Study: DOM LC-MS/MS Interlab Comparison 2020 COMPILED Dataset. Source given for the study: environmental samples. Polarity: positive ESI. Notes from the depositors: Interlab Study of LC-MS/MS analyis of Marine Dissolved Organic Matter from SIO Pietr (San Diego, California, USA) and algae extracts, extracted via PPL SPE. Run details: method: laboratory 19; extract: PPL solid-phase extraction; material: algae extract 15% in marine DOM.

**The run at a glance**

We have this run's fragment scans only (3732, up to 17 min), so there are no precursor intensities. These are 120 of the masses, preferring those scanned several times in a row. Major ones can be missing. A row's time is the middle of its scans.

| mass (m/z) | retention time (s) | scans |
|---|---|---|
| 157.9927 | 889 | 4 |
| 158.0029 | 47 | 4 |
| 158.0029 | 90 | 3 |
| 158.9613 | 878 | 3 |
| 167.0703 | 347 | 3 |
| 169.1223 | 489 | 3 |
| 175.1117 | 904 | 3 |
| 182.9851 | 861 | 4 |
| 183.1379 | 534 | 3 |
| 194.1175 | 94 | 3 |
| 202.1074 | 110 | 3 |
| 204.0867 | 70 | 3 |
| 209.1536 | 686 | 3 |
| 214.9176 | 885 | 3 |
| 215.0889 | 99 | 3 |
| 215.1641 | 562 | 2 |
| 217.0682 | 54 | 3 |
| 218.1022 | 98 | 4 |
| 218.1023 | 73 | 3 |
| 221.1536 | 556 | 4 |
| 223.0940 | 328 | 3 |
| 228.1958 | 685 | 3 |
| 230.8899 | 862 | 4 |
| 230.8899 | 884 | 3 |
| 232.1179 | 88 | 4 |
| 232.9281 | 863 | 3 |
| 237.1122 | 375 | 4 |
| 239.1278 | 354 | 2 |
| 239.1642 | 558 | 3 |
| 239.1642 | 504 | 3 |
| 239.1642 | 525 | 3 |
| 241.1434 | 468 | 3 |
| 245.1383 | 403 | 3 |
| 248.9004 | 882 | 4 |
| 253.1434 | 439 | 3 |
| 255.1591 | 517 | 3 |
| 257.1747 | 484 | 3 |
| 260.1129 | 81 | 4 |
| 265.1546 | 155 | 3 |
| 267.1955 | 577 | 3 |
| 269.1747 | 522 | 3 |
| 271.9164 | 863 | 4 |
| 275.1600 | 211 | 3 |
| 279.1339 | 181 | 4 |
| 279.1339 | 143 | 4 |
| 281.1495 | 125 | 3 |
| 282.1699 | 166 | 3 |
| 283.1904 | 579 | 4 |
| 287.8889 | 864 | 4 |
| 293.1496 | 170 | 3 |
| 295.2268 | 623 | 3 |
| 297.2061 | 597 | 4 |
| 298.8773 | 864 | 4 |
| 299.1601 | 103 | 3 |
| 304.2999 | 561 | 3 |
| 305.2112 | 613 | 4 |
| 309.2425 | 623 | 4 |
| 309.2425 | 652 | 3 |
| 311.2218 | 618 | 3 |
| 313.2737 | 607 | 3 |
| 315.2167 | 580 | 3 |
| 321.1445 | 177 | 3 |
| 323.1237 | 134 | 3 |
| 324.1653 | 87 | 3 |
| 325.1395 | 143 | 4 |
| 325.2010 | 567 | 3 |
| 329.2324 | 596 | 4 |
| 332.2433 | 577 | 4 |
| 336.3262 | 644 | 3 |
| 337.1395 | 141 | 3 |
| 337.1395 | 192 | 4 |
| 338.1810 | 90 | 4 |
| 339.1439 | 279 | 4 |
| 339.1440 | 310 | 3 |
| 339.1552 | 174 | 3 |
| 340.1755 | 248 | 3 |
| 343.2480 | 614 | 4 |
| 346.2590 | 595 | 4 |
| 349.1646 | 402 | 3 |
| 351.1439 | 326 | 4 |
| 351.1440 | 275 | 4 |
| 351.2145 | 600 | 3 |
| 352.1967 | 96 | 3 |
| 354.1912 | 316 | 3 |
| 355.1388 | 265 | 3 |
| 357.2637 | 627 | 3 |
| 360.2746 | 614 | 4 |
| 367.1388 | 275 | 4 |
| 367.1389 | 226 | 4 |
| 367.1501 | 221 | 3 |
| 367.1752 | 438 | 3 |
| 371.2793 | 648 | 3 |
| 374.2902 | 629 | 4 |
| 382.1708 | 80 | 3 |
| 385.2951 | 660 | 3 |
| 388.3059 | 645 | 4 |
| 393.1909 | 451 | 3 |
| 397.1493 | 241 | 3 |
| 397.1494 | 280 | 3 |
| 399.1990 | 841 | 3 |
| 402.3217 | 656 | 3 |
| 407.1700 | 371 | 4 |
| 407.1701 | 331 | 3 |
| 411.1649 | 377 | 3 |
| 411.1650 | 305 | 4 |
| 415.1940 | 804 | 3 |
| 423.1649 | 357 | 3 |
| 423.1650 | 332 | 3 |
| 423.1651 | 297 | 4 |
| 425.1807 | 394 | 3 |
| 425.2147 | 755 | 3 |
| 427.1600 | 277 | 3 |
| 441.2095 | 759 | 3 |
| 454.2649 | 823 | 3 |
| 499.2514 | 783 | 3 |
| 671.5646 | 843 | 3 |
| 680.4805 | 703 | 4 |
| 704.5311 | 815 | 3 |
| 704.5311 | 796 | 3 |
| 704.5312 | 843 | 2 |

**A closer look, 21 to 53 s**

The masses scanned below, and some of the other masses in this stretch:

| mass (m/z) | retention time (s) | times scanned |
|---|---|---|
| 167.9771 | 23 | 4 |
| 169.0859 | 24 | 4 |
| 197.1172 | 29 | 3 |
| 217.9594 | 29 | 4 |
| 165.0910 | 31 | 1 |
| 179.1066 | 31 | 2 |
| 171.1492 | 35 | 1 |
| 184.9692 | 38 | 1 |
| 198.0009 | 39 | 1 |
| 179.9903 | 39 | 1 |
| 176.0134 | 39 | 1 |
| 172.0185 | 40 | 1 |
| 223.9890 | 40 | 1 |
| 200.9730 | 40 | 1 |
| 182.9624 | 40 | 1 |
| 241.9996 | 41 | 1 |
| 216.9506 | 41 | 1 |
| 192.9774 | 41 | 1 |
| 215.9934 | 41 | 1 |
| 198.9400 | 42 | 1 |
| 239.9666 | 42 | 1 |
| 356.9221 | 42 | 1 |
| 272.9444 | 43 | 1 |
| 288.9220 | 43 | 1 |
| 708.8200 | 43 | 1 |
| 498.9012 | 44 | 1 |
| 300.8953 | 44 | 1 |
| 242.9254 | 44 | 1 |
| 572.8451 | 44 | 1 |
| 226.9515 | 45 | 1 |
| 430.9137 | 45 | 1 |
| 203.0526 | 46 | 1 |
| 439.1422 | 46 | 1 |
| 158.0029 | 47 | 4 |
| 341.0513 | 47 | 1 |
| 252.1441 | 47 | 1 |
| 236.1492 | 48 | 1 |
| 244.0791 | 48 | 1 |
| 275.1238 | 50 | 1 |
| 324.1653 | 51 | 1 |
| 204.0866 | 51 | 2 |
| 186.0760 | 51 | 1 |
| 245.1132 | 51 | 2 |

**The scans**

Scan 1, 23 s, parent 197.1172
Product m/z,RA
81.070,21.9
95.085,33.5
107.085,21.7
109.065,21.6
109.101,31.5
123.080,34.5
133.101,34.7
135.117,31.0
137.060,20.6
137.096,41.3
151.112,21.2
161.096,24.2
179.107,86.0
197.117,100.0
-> Composition C11H17O3+; not identified further.
Fragment ions: 81.070 = C6H9+ loss of C5H8O3 | 95.085 = C7H11+ loss of C4H6O3 | 107.085 = C8H11+ loss of C3H6O3 | 109.065 = C7H9O+ loss of C4H8O2 | 109.101 = C8H13+ loss of C3H4O3 | 133.101 = C10H13+ loss of CH2O2 + H2O | 135.117 = C10H15+ loss of CH2O3 | 137.060 = C8H9O2+ loss of C3H8O | 137.096 = C9H13O+ loss of C2H4O2 | 151.112 = C10H15O+ loss of CH2O2 | 161.096 = C11H13O+ loss of 2 H2O | 179.107 = C11H15O2+ loss of H2O | 197.117 = C11H17O3+ precursor

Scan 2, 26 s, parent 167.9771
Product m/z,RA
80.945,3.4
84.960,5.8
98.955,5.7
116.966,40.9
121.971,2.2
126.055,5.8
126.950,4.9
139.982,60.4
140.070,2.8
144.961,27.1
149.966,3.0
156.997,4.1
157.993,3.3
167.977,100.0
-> Losses from the precursor: CO to 139.982. No confident formula. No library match.

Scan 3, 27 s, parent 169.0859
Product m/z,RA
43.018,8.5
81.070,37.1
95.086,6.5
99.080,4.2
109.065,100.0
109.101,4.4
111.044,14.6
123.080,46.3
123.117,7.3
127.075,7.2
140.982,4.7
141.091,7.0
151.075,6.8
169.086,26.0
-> C9H13O3+; most likely C9H12O3 as [M+H]+. No structure assigned.
Candidates for C9H12O3 [M+H]+, with the chance of each: 3-methyl-2-(3-oxobutyl)-2H-furan-5-one, CC(=O)CCC1OC(=O)C=C1C, p=0.27 | 3,5-dimethyl-5-(2-oxopropyl)furan-2-one, CC(=O)CC1(C)C=C(C)C(=O)O1, p=0.14 | CC(=O)CCC1=C(C)COC1=O (in silico), p=0.05 | other, p=0.54
Fragment ions: 43.018 = C2H3O+ loss of C7H10O2 | 81.070 = C6H9+ loss of C3H4O3 | 95.086 = C7H11+ loss of C2H2O3 | 99.080 = C6H11O+ loss of C3H2O2 | 109.065 = C7H9O+ loss of C2H4O2 | 111.044 = C6H7O2+ loss of C3H6O | 127.075 = C7H11O2+ loss of C2H2O | 141.091 = C8H13O2+ loss of CO | 151.075 = C9H11O2+ loss of H2O | 169.086 = C9H13O3+ precursor

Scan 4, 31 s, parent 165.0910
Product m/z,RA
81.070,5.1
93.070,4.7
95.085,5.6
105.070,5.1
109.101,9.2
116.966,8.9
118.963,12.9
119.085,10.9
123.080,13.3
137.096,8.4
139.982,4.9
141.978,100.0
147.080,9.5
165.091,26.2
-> Composition C10H13O2+; not identified further. Much of the strong signal is not assigned to this ion.

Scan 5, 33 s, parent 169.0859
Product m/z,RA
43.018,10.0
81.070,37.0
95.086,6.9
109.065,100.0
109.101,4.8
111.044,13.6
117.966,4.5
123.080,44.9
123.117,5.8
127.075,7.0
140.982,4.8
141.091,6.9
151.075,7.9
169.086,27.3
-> C9H13O3+; most likely C9H12O3 as [M+H]+. No structure assigned.
Candidates for C9H12O3 [M+H]+, with the chance of each: 3-methyl-2-(3-oxobutyl)-2H-furan-5-one, CC(=O)CCC1OC(=O)C=C1C, p=0.27 | 3,5-dimethyl-5-(2-oxopropyl)furan-2-one, CC(=O)CC1(C)C=C(C)C(=O)O1, p=0.14 | CC(=O)CCC1=C(C)COC1=O (in silico), p=0.05 | other, p=0.54
Fragment ions: 43.018 = C2H3O+ loss of C7H10O2 | 81.070 = C6H9+ loss of C3H4O3 | 95.086 = C7H11+ loss of C2H2O3 | 109.065 = C7H9O+ loss of C2H4O2 | 111.044 = C6H7O2+ loss of C3H6O | 127.075 = C7H11O2+ loss of C2H2O | 141.091 = C8H13O2+ loss of CO | 151.075 = C9H11O2+ loss of H2O | 169.086 = C9H13O3+ precursor

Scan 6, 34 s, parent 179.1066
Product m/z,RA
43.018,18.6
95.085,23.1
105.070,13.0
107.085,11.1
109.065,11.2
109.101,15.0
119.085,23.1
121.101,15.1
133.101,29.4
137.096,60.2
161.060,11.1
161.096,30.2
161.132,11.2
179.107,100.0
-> Composition C11H15O2+; not identified further. Likely class: Organooxygen compounds.
Fragment ions: 43.018 = C2H3O+ loss of C9H12O | 95.085 = C7H11+ loss of C4H4O2 | 105.070 = C8H9+ loss of C3H6O2 | 107.085 = C8H11+ loss of C3H4O2 | 109.065 = C7H9O+ loss of C4H6O | 109.101 = C8H13+ loss of C3H2O2 | 119.085 = C9H11+ loss of C2H4O2 | 133.101 = C10H13+ loss of CH2O2 | 137.096 = C9H13O+ loss of C2H2O | 161.096 = C11H13O+ loss of H2O | 179.107 = C11H15O2+ precursor

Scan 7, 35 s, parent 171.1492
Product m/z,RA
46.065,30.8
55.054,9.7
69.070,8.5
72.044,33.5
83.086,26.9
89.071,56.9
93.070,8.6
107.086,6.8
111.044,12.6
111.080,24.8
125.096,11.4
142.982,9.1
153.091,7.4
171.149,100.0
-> C9H19N2O+; most likely C9H18N2O as [M+H]+. No structure assigned.
Candidates for C9H18N2O [M+H]+, with the chance of each: 3-Cyclohexyl-1,1-dimethylurea, CN(C)C(=O)NC1CCCCC1, p=0.38 | other, p=0.62
Fragment ions: 46.065 = C2H8N+ loss of C7H11NO | 55.054 = C4H7+ loss of C5H12N2O | 69.070 = C5H9+ loss of C4H10N2O | 72.044 = C3H6NO+ loss of C6H13N | 83.086 = C6H11+ loss of C3H8N2O | 89.071 = C3H9N2O+ loss of C6H10 | 93.070 = C7H9+ | 107.086 = C8H11+ | 111.080 = C7H11O+ loss of C2H8N2 | 125.096 = C8H13O+ loss of CH6N2 | 171.149 = C9H19N2O+ precursor

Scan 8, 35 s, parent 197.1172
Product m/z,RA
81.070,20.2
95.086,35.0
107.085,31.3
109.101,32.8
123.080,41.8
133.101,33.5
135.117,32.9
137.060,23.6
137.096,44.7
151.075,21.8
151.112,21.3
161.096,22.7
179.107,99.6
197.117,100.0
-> C11H17O3+; most likely C11H16O3 as [M+H]+. No structure assigned.
Candidates for C11H16O3 [M+H]+, with the chance of each: Loliolide, CC1(C)CC(O)CC2(C)OC(=O)C=C12, p=0.14 | other, p=0.86
Fragment ions: 81.070 = C6H9+ loss of C5H8O3 | 95.086 = C7H11+ loss of C4H6O3 | 107.085 = C8H11+ loss of C3H6O3 | 109.101 = C8H13+ loss of C3H4O3 | 133.101 = C10H13+ loss of CH2O2 + H2O | 135.117 = C10H15+ loss of CH2O3 | 137.060 = C8H9O2+ loss of C3H8O | 137.096 = C9H13O+ loss of C2H4O2 | 151.075 = C9H11O2+ loss of C2H6O | 151.112 = C10H15O+ loss of CH2O2 | 161.096 = C11H13O+ loss of 2 H2O | 179.107 = C11H15O2+ loss of H2O | 197.117 = C11H17O3+ precursor

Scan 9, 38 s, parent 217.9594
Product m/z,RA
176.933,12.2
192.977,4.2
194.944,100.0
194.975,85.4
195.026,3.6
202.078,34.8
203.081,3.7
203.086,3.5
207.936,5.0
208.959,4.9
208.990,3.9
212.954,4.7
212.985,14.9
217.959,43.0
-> Likely salt cluster ion: C4H7NO3NaK2+.

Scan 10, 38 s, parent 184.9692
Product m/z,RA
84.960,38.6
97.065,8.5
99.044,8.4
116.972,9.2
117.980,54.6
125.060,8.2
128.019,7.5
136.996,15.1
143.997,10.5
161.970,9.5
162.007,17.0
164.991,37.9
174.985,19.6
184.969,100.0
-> Likely inorganic or metal-containing ion. A better scan would help confirm this.

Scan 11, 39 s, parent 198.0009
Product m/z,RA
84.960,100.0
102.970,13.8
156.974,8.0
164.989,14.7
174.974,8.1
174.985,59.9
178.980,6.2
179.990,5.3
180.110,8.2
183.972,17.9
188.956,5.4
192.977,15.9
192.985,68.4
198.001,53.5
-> Likely inorganic or metal-containing ion.

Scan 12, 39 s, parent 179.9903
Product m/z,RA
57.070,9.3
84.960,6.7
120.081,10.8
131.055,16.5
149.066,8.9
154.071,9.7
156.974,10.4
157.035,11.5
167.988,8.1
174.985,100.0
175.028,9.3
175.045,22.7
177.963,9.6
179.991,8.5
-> No confident formula. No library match.

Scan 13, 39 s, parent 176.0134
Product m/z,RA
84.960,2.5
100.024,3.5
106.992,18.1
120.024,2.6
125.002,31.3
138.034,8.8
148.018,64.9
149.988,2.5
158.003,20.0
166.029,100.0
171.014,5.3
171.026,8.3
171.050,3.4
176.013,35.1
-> Losses from the precursor: H2O to 158.003, CO to 148.018. No confident formula. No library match.

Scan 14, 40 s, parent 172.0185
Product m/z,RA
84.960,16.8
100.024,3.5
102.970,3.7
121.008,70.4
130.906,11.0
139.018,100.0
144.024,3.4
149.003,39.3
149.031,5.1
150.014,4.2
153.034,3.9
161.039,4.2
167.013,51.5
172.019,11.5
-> Likely calcium adduct ion: CaC7H6N3+.

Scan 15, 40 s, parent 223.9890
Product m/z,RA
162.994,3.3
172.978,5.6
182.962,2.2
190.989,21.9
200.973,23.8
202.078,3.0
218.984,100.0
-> Likely metal adduct ion.

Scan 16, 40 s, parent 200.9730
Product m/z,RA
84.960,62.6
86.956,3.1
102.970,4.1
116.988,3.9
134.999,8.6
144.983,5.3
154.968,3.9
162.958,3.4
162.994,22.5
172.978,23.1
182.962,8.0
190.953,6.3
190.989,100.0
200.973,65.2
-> Likely calcium adduct ion: CaC8H3NO3+.

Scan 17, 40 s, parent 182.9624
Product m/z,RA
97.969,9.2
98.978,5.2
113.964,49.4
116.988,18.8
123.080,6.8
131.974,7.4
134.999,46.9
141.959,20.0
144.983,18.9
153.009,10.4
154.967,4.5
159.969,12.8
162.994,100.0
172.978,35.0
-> Likely inorganic or metal-containing ion.

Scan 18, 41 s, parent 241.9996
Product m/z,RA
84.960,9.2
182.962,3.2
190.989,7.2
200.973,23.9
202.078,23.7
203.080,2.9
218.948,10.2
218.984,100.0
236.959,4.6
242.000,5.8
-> Likely inorganic or metal-containing ion.

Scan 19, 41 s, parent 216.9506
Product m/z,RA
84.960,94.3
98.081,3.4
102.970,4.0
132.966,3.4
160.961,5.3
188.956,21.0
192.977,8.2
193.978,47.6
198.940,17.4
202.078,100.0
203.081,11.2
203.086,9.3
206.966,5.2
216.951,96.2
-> Likely inorganic or metal-containing ion.

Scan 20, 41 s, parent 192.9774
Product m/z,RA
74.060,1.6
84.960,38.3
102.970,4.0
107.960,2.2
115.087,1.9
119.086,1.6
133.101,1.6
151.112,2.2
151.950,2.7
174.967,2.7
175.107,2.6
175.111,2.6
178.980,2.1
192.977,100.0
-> Likely calcium adduct ion: CaC3H4N3O3Na+.

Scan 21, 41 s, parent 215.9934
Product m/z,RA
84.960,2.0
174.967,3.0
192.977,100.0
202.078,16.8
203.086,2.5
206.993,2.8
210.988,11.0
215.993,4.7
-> Likely inorganic or metal-containing ion.

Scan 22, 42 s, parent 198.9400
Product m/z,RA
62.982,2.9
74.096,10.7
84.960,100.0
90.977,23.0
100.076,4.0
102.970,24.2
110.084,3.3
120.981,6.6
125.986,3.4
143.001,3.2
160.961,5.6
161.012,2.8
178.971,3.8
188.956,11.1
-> Likely inorganic or metal-containing ion.

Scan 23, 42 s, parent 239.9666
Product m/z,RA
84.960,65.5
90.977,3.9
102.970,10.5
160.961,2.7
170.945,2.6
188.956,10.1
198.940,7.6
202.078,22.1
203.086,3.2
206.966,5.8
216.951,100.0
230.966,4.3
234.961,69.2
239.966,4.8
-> Likely inorganic or metal-containing ion.

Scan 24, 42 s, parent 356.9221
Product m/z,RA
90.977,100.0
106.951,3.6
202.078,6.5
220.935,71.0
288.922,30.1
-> Likely inorganic or metal-containing ion.

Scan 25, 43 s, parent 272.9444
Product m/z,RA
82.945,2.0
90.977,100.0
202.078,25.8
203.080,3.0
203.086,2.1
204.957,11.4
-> Likely inorganic or metal-containing ion.

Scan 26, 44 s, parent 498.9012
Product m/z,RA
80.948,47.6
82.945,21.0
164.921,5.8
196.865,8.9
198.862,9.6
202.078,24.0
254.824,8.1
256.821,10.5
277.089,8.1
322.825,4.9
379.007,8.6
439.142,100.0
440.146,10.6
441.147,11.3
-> Likely salt cluster ion.

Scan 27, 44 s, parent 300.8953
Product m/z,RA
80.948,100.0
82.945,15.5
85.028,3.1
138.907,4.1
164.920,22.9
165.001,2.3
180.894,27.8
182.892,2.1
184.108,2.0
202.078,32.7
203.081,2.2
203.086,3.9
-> Likely inorganic or metal-containing ion. A better scan would help confirm this.

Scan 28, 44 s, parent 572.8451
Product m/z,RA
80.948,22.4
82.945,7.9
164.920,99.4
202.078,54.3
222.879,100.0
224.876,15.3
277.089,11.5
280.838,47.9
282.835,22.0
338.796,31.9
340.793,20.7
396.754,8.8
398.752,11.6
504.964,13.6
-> Likely inorganic or metal-containing ion.

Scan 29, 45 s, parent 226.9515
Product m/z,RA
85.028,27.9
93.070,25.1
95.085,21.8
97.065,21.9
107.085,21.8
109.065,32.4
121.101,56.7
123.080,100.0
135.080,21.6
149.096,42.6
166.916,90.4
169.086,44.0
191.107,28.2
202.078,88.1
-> Likely salt cluster ion. A better scan would help confirm this.

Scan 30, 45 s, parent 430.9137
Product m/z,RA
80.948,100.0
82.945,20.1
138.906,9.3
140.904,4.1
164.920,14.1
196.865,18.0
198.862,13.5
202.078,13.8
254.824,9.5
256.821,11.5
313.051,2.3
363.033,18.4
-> Likely salt cluster ion.

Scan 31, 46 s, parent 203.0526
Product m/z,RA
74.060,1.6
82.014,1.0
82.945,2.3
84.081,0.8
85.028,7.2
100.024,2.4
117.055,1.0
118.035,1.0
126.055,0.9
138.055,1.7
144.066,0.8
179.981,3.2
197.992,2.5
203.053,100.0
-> Low-mass fragments fit 138.055 C7H8NO2+, 126.055 C6H8NO2+, 117.055 C5H9O3+. No confident formula. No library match.

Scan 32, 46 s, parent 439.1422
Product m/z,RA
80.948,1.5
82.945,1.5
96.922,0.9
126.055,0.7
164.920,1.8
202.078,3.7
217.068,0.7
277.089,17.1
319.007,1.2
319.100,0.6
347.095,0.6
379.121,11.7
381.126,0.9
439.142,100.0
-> C15H28NaO13+; most likely C15H28O13 as [M+Na]+. No structure assigned.
Fragment ions: 217.068 = C7H14NaO6+ | 277.089 = C9H18NaO8+ loss of C6H10O5 | 379.121 = C13H24NaO11+ loss of C2H4O2 | 439.142 = C15H28NaO13+ precursor

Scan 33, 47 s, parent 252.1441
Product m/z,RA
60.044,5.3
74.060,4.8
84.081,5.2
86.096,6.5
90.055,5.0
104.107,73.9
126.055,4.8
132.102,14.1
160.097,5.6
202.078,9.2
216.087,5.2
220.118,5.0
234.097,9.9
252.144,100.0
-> Ion formula probably C10H22NO6+.
Fragment ions: 60.044 = C2H6NO+ loss of C8H16O5 | 74.060 = C3H8NO+ loss of C7H14O5 | 84.081 = C5H10N+ loss of C5H12O6 | 86.096 = C5H12N+ loss of C5H10O6 | 90.055 = C3H8NO2+ loss of C7H14O4 | 104.107 = C5H14NO+ loss of C5H8O5 | 126.055 = C6H8NO2+ | 132.102 = C6H14NO2+ loss of C4H8O4 | 160.097 = C7H14NO3+ loss of C3H8O3 | 220.118 = C9H18NO5+ loss of CH4O | 252.144 = C10H22NO6+ precursor

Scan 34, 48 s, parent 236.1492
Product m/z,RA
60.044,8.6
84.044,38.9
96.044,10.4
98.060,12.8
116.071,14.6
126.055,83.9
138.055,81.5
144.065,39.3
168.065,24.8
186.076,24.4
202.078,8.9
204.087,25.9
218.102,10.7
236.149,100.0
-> [M+H]+ of C10H21NO5, probably C[N+](C)(C)C(CCOCC(O)CO)C(=O)[O-]. A better scan would help confirm this.
Candidates for C10H21NO5 [M+H]+, with the chance of each: C[N+](C)(C)C(CCOCC(O)CO)C(=O)[O-], p=0.70 | other, p=0.30
Fragment ions: 60.044 = C2H6NO+ loss of C8H16O4 | 84.044 = C4H6NO+ | 96.044 = C5H6NO+ | 98.060 = C5H8NO+ | 116.071 = C5H10NO2+ (piece *C(C(=O)[O-])[N+](C)(C)C) | 126.055 = C6H8NO2+ | 138.055 = C7H8NO2+ | 236.149 = C10H22NO5+ precursor

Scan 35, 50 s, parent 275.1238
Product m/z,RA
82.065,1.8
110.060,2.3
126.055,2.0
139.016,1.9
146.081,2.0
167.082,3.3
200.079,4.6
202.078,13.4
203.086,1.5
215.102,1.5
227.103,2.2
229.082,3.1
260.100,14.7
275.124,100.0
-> C11H19N2O6+; most likely C11H18N2O6 as [M+H]+. No structure assigned.
Candidates for C11H18N2O6 [M+H]+, with the chance of each: Palythine-serine, COC1=C(NC(CO)C(=O)O)CC(O)(CO)CC1=N, p=0.07 | COC1=C(NCO)CC(O)(CO)CC1=NCC(=O)O (in silico), p=0.03 | other, p=0.90
Fragment ions: 82.065 = C5H8N+ loss of C6H11NO6 | 110.060 = C6H8NO+ loss of C5H11NO5 | 126.055 = C6H8NO2+ loss of C5H11NO4 | 146.081 = C6H12NO3+ loss of C5H7NO3 | 167.082 = C8H11N2O2+ loss of C3H8O4 | 200.079 = C8H12N2O4+• | 215.102 = C9H15N2O4+ loss of C2H4O2 | 227.103 = C10H15N2O4+ loss of CH4O2 | 229.082 = C9H13N2O5+ loss of C2H6O | 260.100 = C10H16N2O6+• | 275.124 = C11H19N2O6+ precursor

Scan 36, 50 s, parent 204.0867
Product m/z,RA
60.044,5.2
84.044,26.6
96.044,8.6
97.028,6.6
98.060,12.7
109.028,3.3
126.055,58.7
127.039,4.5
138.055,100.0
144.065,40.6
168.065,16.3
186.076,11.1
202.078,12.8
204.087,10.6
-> Composition C8H14NO5+; not identified further. Likely class: Organooxygen compounds. Possibly formed in the source.
Fragment ions: 60.044 = C2H6NO+ loss of C6H8O4 | 84.044 = C4H6NO+ loss of C4H8O4 | 96.044 = C5H6NO+ loss of C3H8O4 | 97.028 = C5H5O2+ loss of C3H9NO3 | 98.060 = C5H8NO+ loss of C3H6O4 | 126.055 = C6H8NO2+ loss of C2H6O3 | 127.039 = C6H7O3+ loss of C2H7NO2 | 138.055 = C7H8NO2+ | 144.065 = C6H10NO3+ loss of C2H4O2 | 168.065 = C8H10NO3+ loss of 2 H2O | 186.076 = C8H12NO4+ loss of H2O | 204.087 = C8H14NO5+ precursor

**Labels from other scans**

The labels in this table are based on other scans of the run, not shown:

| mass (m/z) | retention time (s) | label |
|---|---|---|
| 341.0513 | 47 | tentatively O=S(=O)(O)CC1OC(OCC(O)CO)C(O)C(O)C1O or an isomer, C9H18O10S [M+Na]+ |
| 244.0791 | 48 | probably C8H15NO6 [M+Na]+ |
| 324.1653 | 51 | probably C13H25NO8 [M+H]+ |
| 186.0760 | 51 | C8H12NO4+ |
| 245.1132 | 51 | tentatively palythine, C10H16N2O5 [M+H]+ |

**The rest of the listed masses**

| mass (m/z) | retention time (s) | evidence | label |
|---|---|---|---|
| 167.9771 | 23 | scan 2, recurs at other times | no label (perhaps background, or a peak's tail) |
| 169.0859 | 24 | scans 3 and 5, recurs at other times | probably C9H12O3 [M+H]+ (perhaps background, or a peak's tail) |
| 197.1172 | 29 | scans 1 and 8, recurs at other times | probably C11H16O3 [M+H]+ (perhaps background, or a peak's tail) |
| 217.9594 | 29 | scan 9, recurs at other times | probably a salt cluster ion (perhaps background, or a peak's tail) |
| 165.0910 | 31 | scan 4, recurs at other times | probably C10H13O2+ (the spectrum may be mixed) (perhaps background, or a peak's tail) |
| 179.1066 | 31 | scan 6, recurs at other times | C11H15O2+ (perhaps background, or a peak's tail) |
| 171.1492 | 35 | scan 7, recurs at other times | probably C9H18N2O [M+H]+ (perhaps background, or a peak's tail) |
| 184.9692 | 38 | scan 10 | probably an inorganic or metal-containing ion |
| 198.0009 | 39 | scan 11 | probably an inorganic or metal-containing ion |
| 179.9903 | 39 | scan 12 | no label |
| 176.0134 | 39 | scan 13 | no label |
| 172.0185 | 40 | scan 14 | probably a calcium adduct ion |
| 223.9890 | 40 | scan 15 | probably a metal adduct ion |
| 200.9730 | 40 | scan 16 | probably a calcium adduct ion |
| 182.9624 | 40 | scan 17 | probably an inorganic or metal-containing ion |
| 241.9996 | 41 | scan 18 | probably an inorganic or metal-containing ion |
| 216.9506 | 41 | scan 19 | probably an inorganic or metal-containing ion |
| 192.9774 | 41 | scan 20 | probably a calcium adduct ion |
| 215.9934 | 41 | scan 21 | probably an inorganic or metal-containing ion |
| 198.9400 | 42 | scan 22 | probably an inorganic or metal-containing ion |
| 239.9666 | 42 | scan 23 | probably an inorganic or metal-containing ion |
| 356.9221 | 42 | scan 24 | probably an inorganic or metal-containing ion |
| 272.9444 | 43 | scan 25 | probably an inorganic or metal-containing ion |
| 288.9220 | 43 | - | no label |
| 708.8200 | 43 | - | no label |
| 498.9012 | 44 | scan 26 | probably a salt cluster ion |
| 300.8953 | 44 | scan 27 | probably an inorganic or metal-containing ion |
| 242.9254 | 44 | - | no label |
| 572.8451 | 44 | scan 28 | probably an inorganic or metal-containing ion |
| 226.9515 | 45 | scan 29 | probably a salt cluster ion |
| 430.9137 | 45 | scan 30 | probably a salt cluster ion |
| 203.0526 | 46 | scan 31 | no label |
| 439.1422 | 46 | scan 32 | probably C15H28O13 [M+Na]+ |
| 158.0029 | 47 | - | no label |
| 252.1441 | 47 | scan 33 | tentatively C10H22NO6+ |
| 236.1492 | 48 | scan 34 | likely C[N+](C)(C)C(CCOCC(O)CO)C(=O)[O-], C10H21NO5 [M+H]+ |
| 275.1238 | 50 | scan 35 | probably C11H18N2O6 [M+H]+ |
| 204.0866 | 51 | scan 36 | C8H14NO5+ |